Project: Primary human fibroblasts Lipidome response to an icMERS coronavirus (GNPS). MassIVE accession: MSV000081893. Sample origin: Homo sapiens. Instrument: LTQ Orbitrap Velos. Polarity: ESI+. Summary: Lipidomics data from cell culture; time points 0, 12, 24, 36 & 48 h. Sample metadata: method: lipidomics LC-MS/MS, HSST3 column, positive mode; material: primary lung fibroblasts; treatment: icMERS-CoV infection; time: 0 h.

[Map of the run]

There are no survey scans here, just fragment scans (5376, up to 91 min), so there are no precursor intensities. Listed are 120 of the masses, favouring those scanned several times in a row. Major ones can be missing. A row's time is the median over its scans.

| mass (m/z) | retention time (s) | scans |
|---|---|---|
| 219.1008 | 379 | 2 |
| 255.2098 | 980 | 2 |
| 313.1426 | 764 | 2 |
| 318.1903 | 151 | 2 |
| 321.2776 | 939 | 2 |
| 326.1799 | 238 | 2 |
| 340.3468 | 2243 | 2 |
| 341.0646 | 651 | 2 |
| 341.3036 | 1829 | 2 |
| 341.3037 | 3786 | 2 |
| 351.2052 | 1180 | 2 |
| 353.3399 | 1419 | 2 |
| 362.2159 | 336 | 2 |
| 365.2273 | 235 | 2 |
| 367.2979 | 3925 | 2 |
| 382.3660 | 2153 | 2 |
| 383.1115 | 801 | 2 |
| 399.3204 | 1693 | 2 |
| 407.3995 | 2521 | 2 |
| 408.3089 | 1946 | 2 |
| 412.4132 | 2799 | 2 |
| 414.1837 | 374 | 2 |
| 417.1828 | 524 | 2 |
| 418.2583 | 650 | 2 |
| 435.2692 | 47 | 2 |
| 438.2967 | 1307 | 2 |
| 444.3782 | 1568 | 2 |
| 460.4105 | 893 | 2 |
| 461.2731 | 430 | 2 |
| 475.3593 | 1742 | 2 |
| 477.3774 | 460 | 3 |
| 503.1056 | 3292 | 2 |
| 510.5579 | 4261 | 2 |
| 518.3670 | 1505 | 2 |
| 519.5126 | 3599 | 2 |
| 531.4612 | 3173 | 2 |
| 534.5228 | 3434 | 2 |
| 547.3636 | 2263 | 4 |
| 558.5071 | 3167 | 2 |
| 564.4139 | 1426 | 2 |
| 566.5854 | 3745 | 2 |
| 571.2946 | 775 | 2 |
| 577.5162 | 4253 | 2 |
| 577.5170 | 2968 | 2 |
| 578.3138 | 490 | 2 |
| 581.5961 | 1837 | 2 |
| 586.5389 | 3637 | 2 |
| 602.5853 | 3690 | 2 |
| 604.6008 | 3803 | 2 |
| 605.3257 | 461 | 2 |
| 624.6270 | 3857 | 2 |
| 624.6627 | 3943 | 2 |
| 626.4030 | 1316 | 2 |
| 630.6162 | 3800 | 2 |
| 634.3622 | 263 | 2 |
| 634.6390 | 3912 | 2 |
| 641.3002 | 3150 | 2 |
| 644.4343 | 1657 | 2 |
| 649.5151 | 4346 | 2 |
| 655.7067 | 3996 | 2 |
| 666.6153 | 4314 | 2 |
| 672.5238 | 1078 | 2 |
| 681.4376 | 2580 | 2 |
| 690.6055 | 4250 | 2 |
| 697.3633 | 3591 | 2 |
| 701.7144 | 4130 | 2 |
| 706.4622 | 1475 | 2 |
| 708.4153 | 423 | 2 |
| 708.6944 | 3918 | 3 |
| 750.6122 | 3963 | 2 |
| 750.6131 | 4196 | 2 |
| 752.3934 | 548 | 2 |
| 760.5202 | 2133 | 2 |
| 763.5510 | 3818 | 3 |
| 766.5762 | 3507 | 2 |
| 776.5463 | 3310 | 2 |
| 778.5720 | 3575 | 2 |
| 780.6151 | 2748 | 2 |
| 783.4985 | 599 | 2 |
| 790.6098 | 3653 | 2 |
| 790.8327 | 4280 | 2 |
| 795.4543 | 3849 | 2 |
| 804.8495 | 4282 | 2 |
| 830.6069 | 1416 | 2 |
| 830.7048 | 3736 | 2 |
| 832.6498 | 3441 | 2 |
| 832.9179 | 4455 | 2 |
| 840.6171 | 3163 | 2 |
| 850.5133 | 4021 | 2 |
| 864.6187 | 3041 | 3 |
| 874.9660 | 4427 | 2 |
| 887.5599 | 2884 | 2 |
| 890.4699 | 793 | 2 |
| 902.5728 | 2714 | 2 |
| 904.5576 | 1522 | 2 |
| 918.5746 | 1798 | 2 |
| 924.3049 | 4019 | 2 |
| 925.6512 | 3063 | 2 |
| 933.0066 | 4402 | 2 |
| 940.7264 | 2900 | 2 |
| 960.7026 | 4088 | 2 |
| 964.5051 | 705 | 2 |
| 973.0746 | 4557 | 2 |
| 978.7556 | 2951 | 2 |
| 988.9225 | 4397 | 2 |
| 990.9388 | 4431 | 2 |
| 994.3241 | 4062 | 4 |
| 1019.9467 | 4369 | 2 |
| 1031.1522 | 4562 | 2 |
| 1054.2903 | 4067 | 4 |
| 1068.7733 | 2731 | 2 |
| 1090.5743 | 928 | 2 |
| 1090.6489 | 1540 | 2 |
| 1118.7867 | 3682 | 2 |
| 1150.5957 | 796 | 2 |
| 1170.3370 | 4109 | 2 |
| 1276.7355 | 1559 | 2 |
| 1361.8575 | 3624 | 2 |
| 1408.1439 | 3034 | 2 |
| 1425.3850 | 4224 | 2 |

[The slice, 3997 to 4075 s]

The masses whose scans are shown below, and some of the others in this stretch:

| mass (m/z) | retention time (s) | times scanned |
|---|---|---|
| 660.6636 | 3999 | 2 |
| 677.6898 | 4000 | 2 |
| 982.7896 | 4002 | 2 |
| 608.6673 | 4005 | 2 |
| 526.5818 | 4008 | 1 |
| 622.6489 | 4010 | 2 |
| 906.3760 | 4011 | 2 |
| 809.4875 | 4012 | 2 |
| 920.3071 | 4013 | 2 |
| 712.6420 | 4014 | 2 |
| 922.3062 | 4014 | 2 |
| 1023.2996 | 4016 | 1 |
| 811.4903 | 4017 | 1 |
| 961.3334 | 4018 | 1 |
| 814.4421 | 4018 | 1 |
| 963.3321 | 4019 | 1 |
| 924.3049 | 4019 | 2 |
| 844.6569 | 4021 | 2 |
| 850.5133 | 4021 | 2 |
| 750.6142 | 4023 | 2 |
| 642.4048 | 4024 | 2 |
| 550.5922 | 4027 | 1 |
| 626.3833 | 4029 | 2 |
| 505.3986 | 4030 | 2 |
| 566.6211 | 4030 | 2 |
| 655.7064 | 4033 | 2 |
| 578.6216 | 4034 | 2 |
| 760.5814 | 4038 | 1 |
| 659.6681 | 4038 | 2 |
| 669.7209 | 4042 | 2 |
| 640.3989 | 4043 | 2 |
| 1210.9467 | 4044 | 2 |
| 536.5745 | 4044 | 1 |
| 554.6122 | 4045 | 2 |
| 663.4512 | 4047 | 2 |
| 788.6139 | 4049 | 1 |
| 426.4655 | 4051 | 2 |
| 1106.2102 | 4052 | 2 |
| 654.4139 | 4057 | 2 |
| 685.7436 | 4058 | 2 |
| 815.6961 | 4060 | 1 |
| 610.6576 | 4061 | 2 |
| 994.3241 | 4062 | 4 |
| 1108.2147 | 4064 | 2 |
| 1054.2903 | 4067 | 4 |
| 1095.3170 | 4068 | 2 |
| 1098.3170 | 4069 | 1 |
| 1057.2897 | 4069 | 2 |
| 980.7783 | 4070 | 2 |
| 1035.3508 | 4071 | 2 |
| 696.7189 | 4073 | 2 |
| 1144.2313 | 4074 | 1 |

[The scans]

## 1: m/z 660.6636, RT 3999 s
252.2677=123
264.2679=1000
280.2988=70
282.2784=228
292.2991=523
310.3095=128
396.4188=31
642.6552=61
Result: ceramide; Cer 44:1;O2; C44H87NO3; [M+H-H2O]+. Sum composition; the individual chains are not resolved.
Annotated peaks: 252.2677 C17H34N+; 264.2679 C18H34N+; 280.2988 C19H38N+; 282.2784 C18H36NO+; 292.2991 C20H38N+; 310.3095 C20H40NO+; 642.6552 C44H84NO+ loss of H2O

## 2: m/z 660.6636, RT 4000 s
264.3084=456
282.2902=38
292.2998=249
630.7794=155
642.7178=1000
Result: Ion formula C44H86NO2+; adduct and structure open. This scan alone may not settle the call. Some main peaks are unassigned, so the spectrum may be mixed.

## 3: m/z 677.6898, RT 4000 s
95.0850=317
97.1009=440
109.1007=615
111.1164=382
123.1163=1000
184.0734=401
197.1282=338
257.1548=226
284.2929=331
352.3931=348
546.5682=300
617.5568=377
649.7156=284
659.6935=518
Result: Fragments with one fitting formula: 123.1163 C9H15+, 111.1164 C8H15+, 109.1007 C8H13+, 97.1009 C7H13+, 95.0850 C7H11+.

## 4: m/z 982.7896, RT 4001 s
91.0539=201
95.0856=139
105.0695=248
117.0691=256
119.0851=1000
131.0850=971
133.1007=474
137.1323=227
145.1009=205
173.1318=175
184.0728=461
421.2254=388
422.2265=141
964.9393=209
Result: Fragments with one fitting formula: 173.1318 C13H17+, 145.1009 C11H13+, 137.1323 C10H17+, 133.1007 C10H13+, 131.0850 C10H11+, 119.0851 C9H11+, 117.0691 C9H9+, 105.0695 C8H9+, 95.0856 C7H11+, 91.0539 C7H7+. Possible markers: 91.0539 (benzyl or tropylium).

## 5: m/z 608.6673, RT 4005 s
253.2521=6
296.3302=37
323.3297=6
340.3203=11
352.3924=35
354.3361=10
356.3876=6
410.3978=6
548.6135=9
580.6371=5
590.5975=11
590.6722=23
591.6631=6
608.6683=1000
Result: Ion formula probably C41H86NO+. (p = 0.79).
Annotated peaks: 253.2521 C17H33O+; 296.3302 C20H42N+; 323.3297 C22H43O+; 352.3924 C24H50N+; 356.3876 C23H50NO+; 548.6135 C38H78N+ loss of C3H8O; 580.6371 C39H82NO+ loss of C2H4; 608.6683 C41H86NO+ precursor
Structure candidates for C41H86NO [M]+, most likely first: 4-hydroxybutyl-methyl-dioctadecylazanium, CCCCCCCCCCCCCCCCCC[N+](C)(CCCCO)CCCCCCCCCCCCCCCCCC, p=0.13; ethyl-(2-hydroxyethyl)-nonadecyl-octadecylazanium, CCCCCCCCCCCCCCCCCCC[N+](CC)(CCO)CCCCCCCCCCCCCCCCCC, p=0.07; other, p=0.80

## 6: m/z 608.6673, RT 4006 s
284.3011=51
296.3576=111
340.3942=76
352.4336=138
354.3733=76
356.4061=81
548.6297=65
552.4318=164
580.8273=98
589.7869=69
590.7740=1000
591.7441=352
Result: Ion formula probably C41H86NO+. This scan alone may not settle the call.

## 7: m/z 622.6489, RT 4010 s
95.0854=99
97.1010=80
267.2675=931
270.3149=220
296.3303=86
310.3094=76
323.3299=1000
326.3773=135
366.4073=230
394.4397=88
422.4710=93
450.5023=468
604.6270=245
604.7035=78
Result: Ion C41H84NO2+, likely [M+H]+ of C41H83NO2; structure open. (p = 0.77).
Annotated peaks: 95.0854 C7H11+; 97.1010 C7H13+; 267.2675 C18H35O+; 270.3149 C18H40N+; 296.3303 C20H42N+; 310.3094 C20H40NO+; 323.3299 C22H43O+; 326.3773 C22H48N+; 366.4073 C25H52N+; 394.4397 C27H56N+; 422.4710 C29H60N+; 450.5023 C31H64N+

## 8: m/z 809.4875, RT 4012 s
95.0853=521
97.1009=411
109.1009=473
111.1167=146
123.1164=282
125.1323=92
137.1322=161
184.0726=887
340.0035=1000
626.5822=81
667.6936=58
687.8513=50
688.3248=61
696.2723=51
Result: Fragments with one fitting formula: 137.1322 C10H17+, 125.1323 C9H17+, 123.1164 C9H15+, 111.1167 C8H15+, 109.1009 C8H13+, 97.1009 C7H13+, 95.0853 C7H11+.

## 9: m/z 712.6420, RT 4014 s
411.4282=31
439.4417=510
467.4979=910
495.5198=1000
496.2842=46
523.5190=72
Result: Ion formula C43H86NO6+; adduct and structure open. This scan alone may not settle the call.

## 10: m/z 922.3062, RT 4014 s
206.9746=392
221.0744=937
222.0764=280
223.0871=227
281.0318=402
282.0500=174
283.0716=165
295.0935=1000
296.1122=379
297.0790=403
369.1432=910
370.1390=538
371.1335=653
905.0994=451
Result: Reads as siloxane background ion. This scan alone may not settle the call. (p = 0.93)

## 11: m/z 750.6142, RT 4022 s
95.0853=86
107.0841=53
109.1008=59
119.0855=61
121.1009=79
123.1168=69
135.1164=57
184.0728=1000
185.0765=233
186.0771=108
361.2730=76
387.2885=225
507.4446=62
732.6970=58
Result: Fragments with one fitting formula: 135.1164 C10H15+, 123.1168 C9H15+, 121.1009 C9H13+, 119.0855 C9H11+, 109.1008 C8H13+, 95.0853 C7H11+.

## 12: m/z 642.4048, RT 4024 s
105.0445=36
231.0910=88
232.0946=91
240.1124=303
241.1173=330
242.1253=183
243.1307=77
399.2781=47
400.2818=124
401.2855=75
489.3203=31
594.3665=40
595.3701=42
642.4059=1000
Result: Fragments with one fitting formula: 105.0445 C6H5N2+.

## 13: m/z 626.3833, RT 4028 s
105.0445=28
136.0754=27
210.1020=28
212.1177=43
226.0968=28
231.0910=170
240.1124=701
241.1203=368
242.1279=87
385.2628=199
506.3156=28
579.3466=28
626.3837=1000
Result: Ion formula probably C41H48N5O+. (p = 0.51).
Annotated peaks: 212.1177 C13H14N3+; 226.0968 C13H12N3O+; 231.0910 C16H11N2+; 240.1124 C14H14N3O+; 241.1203 C14H15N3O+•; 242.1279 C14H16N3O+; 385.2628 C27H33N2+; 626.3837 C41H48N5O+ precursor

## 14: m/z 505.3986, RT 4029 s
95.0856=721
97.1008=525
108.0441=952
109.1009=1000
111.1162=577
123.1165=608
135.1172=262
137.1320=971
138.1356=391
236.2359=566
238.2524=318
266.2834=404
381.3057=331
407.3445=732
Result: Formula candidates: C30H53N2O4+, score 0.33. Fragments with one fitting formula: 137.1320 C10H17+, 123.1165 C9H15+, 111.1162 C8H15+, 109.1009 C8H13+, 108.0441 C6H6NO+, 97.1008 C7H13+, 95.0856 C7H11+.

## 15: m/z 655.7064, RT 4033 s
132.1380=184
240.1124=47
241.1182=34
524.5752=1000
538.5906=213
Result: Reads as inorganic or metal-containing ion. (p = 0.80)

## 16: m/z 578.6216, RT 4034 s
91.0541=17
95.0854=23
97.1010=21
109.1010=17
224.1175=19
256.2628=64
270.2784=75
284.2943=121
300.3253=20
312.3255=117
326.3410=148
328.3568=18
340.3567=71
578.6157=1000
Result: Formula candidates: C39H80NO+, score 0.84. If right, neutral C39H79NO, [M+H]+. If C39H80NO+: fragments: 340.3567 C22H46NO+, 328.3568 C21H46NO+, 326.3410 C21H44NO+, 312.3255 C20H42NO+, 300.3253 C19H42NO+, 284.2943 C18H38NO+, 270.2784 C17H36NO+, 256.2628 C16H34NO+, 109.1010 C8H13+, 97.1010 C7H13+, 95.0854 C7H11+.

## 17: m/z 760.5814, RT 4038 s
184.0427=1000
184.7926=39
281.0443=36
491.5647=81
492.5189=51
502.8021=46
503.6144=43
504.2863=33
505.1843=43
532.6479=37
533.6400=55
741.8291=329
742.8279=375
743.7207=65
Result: Ion formula C42H83NO8P+; adduct and structure open. (p = 0.93) Likely class: Glycerophospholipids.

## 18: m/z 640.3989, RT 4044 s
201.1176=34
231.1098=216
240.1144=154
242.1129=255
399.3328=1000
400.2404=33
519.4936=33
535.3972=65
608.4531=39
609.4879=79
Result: Ion C42H50N5O+, likely [M+H]+ of C42H49N5O; structure open. This scan alone may not settle the call. (p = 0.92).
Annotated peaks: 231.1098 C11H13N5O+•; 399.3328 C24H41N5+•
Structure candidates for C42H49N5O [M+H]+, most likely first: CCCCCCCCCCCCc1ccc(Nc2ccc3ccccc3c2N=Nc2cc(C)c(N=Nc3ccccc3)cc2OC)cc1, p=0.41; other, p=0.59

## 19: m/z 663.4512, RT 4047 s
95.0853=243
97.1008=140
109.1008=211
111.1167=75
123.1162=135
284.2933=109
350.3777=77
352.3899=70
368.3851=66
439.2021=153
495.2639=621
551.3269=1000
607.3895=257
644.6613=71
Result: Ion C42H64O4P+, likely [M+H]+ of C42H63O4P; structure open. (p = 0.93).
Annotated peaks: 95.0853 C7H11+; 97.1008 C7H13+; 109.1008 C8H13+; 111.1167 C8H15+; 123.1162 C9H15+; 439.2021 C26H32O4P+; 495.2639 C30H40O4P+; 551.3269 C34H48O4P+; 607.3895 C38H56O4P+ loss of C4H8
Structure candidates for C42H63O4P [M+H]+, most likely first: Tris(2,4-di-tert-butylphenyl)phosphate, CC(C)(C)c1ccc(OP(=O)(Oc2ccc(C(C)(C)C)cc2C(C)(C)C)Oc2ccc(C(C)(C)C)cc2C(C)(C)C)c(C(C)(C)C)c1, p=0.11; other, p=0.89

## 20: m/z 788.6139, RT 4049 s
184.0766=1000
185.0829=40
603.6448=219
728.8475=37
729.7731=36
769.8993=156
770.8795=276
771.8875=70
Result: Ion formula probably C44H87NO8P+. This scan alone may not settle the call.

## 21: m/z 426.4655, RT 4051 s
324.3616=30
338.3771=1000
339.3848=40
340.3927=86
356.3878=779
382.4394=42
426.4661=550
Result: Ion formula C28H60NO+; adduct and structure open. (p = 0.98).
Annotated peaks: 338.3771 C23H48N+ loss of C5H12O; 340.3927 C23H50N+ loss of C5H10O; 356.3878 C23H50NO+ loss of C5H10; 382.4394 C26H56N+ loss of C2H4O; 426.4661 C28H60NO+ precursor

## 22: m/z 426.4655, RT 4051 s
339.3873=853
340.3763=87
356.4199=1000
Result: Ion formula C28H60NO+; adduct and structure open. This scan alone may not settle the call.

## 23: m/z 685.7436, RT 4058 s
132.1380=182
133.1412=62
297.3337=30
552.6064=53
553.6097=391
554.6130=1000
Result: Reads as inorganic or metal-containing ion. This scan alone may not settle the call. (p = 0.78)

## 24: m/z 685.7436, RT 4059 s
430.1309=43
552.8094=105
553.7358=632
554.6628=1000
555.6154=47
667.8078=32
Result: Reads as inorganic or metal-containing ion. (p = 0.65)

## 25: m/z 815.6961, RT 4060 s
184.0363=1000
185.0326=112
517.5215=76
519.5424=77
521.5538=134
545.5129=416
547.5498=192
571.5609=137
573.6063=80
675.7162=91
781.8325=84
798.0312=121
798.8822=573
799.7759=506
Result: A weak lead: SM 42:1;O2, C47H95N2O6P, [M+H]+.

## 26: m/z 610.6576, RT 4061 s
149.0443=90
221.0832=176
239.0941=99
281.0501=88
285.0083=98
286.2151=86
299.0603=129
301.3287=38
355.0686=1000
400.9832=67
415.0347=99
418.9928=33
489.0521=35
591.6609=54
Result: Reads as siloxane background ion. (p = 0.95)

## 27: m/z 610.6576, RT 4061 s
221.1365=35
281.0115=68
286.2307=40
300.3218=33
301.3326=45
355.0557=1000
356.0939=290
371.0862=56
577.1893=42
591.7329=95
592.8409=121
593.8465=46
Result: Reads as siloxane background ion. This scan alone may not settle the call. (p = 0.93)

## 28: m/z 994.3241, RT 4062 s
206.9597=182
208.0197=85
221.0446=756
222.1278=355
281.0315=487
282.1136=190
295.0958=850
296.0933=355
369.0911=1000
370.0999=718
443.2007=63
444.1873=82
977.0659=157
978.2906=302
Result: Reads as siloxane background ion. This scan alone may not settle the call. (p = 0.93)

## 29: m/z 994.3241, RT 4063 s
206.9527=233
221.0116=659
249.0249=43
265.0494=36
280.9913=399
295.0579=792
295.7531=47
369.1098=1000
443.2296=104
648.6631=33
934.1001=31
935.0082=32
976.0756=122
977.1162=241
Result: Reads as siloxane background ion. This scan alone may not settle the call. (p = 0.93)

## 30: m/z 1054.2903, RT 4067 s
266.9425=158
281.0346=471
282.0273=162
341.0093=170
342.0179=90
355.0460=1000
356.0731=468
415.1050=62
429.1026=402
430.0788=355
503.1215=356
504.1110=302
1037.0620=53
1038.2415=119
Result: Reads as siloxane background ion. This scan alone may not settle the call. (p = 0.93)

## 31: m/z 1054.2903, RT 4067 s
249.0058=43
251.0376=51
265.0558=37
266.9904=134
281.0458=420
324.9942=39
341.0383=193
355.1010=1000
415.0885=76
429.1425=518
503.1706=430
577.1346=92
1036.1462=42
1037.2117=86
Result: Reads as siloxane background ion. This scan alone may not settle the call. (p = 0.93)

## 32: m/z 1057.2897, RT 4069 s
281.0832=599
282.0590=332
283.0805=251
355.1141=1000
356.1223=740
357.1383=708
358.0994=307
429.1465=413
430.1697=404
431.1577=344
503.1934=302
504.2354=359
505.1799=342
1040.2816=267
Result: Reads as siloxane background ion. This scan alone may not settle the call. (p = 0.93)

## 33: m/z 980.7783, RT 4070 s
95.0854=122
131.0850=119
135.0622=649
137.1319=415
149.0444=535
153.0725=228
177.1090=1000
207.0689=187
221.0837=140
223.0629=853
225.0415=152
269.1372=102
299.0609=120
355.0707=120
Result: Fragments with one fitting formula: 137.1319 C10H17+, 131.0850 C10H11+, 95.0854 C7H11+.

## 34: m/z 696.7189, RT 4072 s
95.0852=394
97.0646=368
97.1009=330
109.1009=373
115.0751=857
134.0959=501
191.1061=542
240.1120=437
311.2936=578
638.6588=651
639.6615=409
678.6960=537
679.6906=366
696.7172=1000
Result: Fragments with one fitting formula: 134.0959 C9H12N+, 115.0751 C6H11O2+, 109.1009 C8H13+, 97.1009 C7H13+, 97.0646 C6H9O+, 95.0852 C7H11+.

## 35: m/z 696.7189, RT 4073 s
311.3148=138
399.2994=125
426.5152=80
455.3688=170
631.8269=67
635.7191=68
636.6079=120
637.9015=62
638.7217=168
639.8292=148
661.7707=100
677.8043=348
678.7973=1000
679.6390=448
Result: Reads as inorganic or metal-containing ion. (p = 0.65)

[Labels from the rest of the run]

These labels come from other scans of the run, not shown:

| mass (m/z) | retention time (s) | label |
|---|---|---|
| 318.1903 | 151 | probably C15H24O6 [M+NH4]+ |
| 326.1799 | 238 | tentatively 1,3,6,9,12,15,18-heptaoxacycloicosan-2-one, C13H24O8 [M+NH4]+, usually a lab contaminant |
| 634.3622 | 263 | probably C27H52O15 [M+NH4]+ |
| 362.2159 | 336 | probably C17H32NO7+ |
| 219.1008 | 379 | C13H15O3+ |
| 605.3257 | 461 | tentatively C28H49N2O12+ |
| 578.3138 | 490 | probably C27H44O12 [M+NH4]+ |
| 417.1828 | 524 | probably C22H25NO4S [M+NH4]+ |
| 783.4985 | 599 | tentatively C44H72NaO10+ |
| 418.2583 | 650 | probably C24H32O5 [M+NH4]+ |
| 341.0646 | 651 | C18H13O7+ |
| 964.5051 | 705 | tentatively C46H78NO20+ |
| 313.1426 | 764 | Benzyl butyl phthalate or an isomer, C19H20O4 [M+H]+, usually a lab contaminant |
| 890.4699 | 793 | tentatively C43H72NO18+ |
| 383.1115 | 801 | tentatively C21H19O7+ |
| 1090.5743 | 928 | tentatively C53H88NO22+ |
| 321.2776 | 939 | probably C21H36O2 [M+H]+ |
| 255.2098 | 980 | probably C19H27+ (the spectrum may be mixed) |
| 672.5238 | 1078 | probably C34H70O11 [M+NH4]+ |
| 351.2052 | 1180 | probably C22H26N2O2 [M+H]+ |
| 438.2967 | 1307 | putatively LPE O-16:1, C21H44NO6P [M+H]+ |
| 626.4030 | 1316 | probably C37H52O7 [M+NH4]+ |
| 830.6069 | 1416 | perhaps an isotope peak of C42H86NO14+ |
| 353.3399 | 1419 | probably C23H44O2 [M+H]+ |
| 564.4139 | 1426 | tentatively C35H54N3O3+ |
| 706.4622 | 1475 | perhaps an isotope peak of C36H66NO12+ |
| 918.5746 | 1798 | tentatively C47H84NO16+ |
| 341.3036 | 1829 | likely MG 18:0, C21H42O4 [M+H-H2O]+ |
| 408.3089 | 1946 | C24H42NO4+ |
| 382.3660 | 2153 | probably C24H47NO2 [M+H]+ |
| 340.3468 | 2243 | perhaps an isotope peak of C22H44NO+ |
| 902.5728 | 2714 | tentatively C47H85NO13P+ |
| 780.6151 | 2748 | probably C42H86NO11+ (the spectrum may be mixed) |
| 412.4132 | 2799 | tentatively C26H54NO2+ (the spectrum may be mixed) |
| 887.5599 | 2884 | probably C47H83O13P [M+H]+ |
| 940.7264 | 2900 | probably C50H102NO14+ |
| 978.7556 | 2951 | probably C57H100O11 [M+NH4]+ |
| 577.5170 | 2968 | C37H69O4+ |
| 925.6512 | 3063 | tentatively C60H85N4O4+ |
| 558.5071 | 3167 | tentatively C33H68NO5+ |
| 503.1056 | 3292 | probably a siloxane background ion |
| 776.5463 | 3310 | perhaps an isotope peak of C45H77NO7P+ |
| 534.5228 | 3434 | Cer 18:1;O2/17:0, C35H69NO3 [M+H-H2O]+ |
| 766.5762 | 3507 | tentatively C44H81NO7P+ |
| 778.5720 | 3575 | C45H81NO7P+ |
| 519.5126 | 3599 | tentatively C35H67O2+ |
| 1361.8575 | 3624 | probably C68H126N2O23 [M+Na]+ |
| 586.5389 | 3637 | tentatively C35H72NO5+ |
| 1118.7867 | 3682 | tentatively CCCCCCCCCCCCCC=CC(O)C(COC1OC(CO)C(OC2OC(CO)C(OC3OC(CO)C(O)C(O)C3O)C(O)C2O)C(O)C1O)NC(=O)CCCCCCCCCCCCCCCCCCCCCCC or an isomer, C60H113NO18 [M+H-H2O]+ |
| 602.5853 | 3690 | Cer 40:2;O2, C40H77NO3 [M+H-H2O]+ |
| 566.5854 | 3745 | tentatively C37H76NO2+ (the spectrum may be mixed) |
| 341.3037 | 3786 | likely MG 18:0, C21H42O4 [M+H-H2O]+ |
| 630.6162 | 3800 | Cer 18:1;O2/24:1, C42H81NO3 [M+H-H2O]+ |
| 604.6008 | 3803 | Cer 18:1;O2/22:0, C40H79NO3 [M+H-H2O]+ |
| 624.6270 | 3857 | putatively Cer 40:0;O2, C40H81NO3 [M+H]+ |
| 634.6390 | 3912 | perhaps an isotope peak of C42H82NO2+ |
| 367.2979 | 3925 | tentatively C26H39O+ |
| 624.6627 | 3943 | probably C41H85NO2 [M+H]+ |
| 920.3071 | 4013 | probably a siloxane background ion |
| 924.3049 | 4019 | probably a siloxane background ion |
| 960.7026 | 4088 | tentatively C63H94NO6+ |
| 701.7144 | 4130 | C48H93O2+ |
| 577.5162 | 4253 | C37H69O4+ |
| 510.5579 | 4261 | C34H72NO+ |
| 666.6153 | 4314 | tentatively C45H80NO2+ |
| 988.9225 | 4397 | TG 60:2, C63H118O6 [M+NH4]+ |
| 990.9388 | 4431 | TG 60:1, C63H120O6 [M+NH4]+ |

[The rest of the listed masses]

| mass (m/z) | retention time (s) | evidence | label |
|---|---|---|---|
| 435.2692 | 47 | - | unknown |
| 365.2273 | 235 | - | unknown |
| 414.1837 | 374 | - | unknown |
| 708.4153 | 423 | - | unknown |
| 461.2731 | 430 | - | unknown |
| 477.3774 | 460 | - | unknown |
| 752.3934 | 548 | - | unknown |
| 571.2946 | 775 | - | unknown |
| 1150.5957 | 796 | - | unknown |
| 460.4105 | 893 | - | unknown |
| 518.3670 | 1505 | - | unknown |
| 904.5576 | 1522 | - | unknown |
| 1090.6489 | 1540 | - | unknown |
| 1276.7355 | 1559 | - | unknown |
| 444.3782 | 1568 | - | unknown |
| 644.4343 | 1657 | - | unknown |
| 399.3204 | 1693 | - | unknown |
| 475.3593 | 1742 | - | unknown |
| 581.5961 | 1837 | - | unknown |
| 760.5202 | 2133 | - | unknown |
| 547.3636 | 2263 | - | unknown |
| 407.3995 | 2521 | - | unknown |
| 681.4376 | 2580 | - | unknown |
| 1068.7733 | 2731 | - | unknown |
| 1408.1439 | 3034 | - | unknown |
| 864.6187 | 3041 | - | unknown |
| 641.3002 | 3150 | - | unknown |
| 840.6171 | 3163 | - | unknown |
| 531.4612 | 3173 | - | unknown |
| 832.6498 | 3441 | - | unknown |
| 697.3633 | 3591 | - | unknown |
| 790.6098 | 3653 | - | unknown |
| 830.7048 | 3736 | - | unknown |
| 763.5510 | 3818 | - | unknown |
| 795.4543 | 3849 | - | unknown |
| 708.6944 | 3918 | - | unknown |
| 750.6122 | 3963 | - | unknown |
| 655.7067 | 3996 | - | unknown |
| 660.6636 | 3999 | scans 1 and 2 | Cer 44:1;O2, C44H87NO3 [M+H-H2O]+ |
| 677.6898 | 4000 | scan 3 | unknown |
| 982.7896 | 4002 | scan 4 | unknown |
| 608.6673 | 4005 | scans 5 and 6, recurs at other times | tentatively C41H86NO+ (perhaps background, or a peak's tail) |
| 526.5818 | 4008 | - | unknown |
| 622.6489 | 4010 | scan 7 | probably C41H83NO2 [M+H]+ |
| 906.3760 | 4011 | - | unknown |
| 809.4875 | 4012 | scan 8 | unknown |
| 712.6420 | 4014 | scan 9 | probably C43H86NO6+ |
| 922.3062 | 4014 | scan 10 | probably a siloxane background ion |
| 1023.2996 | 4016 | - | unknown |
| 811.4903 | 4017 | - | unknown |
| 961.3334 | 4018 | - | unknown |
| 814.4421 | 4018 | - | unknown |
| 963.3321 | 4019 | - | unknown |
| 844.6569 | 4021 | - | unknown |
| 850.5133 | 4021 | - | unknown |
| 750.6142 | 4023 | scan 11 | unknown |
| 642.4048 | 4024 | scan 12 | unknown |
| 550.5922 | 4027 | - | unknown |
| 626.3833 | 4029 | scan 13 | tentatively C41H48N5O+ |
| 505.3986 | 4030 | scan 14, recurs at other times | unknown (perhaps background, or a peak's tail) |
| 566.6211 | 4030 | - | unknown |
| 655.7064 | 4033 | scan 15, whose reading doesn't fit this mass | unknown |
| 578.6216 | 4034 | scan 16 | unknown |
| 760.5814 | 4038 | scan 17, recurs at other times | C42H83NO8P+ (perhaps background, or a peak's tail) |
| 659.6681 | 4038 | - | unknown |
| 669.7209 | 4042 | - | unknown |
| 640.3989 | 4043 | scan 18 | probably C42H49N5O [M+H]+ |
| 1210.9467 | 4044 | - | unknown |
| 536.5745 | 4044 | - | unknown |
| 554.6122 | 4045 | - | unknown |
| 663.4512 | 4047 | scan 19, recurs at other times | probably C42H63O4P [M+H]+ (perhaps background, or a peak's tail) |
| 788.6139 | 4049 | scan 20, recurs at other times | tentatively C44H87NO8P+ (perhaps background, or a peak's tail) |
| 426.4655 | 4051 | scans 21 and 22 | C28H60NO+ |
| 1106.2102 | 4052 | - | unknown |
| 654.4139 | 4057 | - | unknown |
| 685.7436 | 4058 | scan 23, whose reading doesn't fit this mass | unknown |
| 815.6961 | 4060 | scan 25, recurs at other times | tentatively SM 42:1;O2, C47H95N2O6P [M+H]+ (perhaps background, or a peak's tail) |
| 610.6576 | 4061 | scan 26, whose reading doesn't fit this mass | unknown |
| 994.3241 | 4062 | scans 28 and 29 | probably a siloxane background ion |
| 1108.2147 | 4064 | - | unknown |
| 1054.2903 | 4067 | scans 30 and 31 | probably a siloxane background ion |
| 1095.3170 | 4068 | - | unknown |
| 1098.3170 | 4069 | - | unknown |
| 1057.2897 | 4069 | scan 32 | probably a siloxane background ion |
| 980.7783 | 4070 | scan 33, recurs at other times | unknown (perhaps background, or a peak's tail) |
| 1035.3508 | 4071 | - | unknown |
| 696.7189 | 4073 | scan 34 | unknown |
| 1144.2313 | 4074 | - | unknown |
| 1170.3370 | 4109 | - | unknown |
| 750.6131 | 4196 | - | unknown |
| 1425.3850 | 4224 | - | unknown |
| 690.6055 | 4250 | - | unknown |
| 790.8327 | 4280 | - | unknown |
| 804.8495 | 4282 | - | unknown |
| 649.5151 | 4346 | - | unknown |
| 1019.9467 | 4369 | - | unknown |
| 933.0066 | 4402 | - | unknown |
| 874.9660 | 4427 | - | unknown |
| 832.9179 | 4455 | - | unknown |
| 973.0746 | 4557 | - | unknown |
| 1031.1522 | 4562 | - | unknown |